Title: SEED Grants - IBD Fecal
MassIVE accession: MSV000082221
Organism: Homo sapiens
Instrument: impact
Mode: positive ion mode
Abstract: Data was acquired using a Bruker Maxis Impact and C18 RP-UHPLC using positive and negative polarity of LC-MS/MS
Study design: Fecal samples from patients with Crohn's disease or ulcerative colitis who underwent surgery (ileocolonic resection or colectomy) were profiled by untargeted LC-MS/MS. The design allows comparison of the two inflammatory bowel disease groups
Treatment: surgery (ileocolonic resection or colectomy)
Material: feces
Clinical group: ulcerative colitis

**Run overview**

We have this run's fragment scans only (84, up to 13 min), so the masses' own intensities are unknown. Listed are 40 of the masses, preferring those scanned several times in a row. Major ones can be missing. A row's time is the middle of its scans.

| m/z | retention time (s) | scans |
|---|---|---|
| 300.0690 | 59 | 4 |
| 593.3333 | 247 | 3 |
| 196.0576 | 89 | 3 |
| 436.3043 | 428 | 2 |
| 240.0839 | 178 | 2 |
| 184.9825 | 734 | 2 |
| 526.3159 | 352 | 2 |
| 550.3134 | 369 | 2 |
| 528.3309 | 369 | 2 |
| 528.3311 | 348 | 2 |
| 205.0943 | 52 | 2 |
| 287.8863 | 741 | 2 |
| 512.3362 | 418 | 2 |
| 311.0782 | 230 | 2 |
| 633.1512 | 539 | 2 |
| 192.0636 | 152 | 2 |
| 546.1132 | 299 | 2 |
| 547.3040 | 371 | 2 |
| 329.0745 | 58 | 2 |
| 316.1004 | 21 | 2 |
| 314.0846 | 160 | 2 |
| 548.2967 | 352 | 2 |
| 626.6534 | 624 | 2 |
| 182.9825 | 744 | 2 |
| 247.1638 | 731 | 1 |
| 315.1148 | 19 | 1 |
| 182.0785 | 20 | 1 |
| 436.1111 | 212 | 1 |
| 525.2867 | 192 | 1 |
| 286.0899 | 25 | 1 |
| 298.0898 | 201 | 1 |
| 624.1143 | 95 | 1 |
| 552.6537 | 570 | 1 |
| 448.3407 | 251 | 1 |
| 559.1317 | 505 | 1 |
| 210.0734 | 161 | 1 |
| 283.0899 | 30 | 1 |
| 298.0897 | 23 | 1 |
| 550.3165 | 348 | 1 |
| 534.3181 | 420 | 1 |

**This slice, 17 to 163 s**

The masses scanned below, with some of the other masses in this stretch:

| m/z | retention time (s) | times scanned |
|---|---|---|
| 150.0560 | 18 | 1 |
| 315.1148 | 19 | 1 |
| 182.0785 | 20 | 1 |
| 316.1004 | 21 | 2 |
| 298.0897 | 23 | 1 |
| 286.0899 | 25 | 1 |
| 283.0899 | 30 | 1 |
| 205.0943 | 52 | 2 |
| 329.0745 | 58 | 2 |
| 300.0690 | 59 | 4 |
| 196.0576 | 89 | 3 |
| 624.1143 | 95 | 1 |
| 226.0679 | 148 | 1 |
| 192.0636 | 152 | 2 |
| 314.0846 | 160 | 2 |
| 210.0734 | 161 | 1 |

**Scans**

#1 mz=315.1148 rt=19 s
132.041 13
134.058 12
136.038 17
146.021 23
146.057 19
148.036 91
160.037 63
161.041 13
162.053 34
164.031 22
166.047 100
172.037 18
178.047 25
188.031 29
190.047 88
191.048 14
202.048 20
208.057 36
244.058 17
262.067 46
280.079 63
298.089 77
Candidate ion formulas, none certain: C11H20N2NaO7+ 0.26. Losses from the precursor: NH3 to 298.089, H2O + NH3 to 280.079.

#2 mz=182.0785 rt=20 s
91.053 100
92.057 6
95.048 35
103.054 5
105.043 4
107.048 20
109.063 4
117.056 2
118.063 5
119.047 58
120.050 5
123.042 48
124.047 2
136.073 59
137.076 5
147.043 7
Best ion formula, uncertain: C7H13NNaO3+. Another ion of the same compound would help confirm this.
Assigned peaks: m/z 91.053 C7H7+; m/z 109.063 C5H10NaO+ (C2H3NO2 lost); m/z 118.063 C6H9NNa+ (CH2O2 + H2O lost); m/z 119.047 C6H8NaO+ (CH5NO2 lost); m/z 123.042 C5H8NaO2+ (C2H5NO lost); m/z 136.073 C6H11NNaO+ (CH2O2 lost)

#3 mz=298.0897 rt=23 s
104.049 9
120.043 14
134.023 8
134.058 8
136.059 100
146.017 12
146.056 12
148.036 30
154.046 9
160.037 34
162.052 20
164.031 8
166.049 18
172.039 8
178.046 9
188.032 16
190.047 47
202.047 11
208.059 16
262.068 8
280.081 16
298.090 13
Best ion formula, uncertain: C13H16NO7+. A better scan would help confirm this.
Possible structures for C13H17NO8 [M+H-H2O]+ (probability): O=C(O)c1cccc(O)c1NCC(=O)C(O)C(O)C(O)CO (in silico): 0.11; other: 0.89
Assigned peaks: m/z 104.049 C7H6N+; m/z 120.043 C7H6NO+; m/z 134.023 C7H4NO2+; m/z 136.059 C4H10NO4+; m/z 166.049 C8H8NO3+; m/z 172.039 C10H6NO2+; m/z 208.059 C10H10NO4+ (C3H6O3 lost); m/z 262.068 C13H12NO5+ (2 H2O lost); m/z 280.081 C13H14NO6+ (H2O lost); m/z 298.090 C13H16NO7+ precursor

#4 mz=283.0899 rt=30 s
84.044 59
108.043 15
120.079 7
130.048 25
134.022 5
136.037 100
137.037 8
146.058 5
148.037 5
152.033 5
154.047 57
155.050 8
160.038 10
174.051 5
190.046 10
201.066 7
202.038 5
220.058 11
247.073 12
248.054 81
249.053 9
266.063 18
[M+H]+ of C12H14N2O6; best candidate, uncertain: NC(CCC(=O)Nc1ccc(O)c(C(=O)O)c1)C(=O)O. Class: Carboxylic acids and derivatives.
Possible structures for C12H14N2O6 [M+H]+ (probability): NC(CCC(=O)Nc1ccc(O)c(C(=O)O)c1)C(=O)O: 0.56; Nc1ccc(O)c(C(=O)O)c1C(=O)CCC(N)C(=O)O: 0.04; other: 0.40
Assigned peaks: m/z 84.044 C4H6NO+; m/z 108.043 C6H6NO+; m/z 134.022 C7H4NO2+; m/z 152.033 C7H6NO3+; m/z 160.038 C9H6NO2+; m/z 201.066 C11H9N2O2+; m/z 220.058 C11H10NO4+ (CH5NO2 lost); m/z 247.073 C12H11N2O4+ (2 H2O lost); m/z 248.054 C12H10NO5+ (H2O + NH3 lost)

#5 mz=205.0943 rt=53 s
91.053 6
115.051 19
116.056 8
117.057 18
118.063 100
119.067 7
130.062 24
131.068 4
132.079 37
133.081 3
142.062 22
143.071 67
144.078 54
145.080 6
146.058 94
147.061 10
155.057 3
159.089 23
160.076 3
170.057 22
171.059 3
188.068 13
Likely formula C9H14N2O2 ([M+Na]+, ion C9H14N2NaO2+). Another ion of the same compound would help confirm this.
Assigned peaks: m/z 91.053 C7H7+; m/z 130.062 C7H9NNa+ (C2H5NO2 lost); m/z 132.079 C7H11NNa+ (C2H3NO2 lost); m/z 142.062 C8H9NNa+ (CH5NO2 lost); m/z 144.078 C8H11NNa+ (CH3NO2 lost); m/z 146.058 C7H9NNaO+ (C2H5NO lost); m/z 159.089 C8H12N2Na+ (CH2O2 lost); m/z 188.068 C9H11NNaO2+ (NH3 lost)

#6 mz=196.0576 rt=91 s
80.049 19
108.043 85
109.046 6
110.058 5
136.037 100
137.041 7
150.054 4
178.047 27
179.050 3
Candidate ion formulas, none certain: C7H11NNaO4+ 0.20. Losses from the precursor: H2O to 178.047, C2H4O2 to 136.037. Fragments with one fitting formula: 80.049 C5H6N+.

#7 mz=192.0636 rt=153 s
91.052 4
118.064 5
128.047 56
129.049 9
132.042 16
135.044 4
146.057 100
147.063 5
Candidate ion formulas, none certain: C8H11NNaO3+ 0.11. Losses from the precursor: CH2O2 to 146.057, C2H4O2 to 132.042, CH2O2 + H2O to 128.047.

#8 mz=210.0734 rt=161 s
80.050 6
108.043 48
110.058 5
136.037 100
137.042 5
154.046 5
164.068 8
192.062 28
Candidate ion formulas, none certain: C8H13NNaO4+ 0.32. Losses from the precursor: H2O to 192.062. Fragments with one fitting formula: 80.050 C5H6N+.

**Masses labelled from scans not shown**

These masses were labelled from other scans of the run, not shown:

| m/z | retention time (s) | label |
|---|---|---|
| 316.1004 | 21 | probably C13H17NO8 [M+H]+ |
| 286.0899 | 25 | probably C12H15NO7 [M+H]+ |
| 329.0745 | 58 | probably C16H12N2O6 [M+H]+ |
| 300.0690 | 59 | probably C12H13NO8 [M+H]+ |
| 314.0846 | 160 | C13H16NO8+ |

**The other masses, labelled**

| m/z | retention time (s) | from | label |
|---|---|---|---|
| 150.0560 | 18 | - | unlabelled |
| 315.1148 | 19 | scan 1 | unlabelled |
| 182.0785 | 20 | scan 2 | tentatively C7H13NNaO3+ |
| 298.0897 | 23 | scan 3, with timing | probably [M+H-H2O]+ of the molecule that gives 316.1004 (C13H17NO8) |
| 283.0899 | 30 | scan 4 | tentatively NC(CCC(=O)Nc1ccc(O)c(C(=O)O)c1)C(=O)O, C12H14N2O6 [M+H]+ |
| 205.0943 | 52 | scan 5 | probably C9H14N2O2 [M+Na]+ |
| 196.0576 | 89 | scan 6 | unlabelled |
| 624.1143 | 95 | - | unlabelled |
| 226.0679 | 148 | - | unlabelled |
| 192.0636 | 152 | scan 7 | unlabelled |
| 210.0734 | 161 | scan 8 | unlabelled |

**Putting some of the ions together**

- At 21 s, 2 masses probably come from one molecule, C13H17NO8: 316.1004 [M+H]+ and 298.0897 [M+H-H2O]+.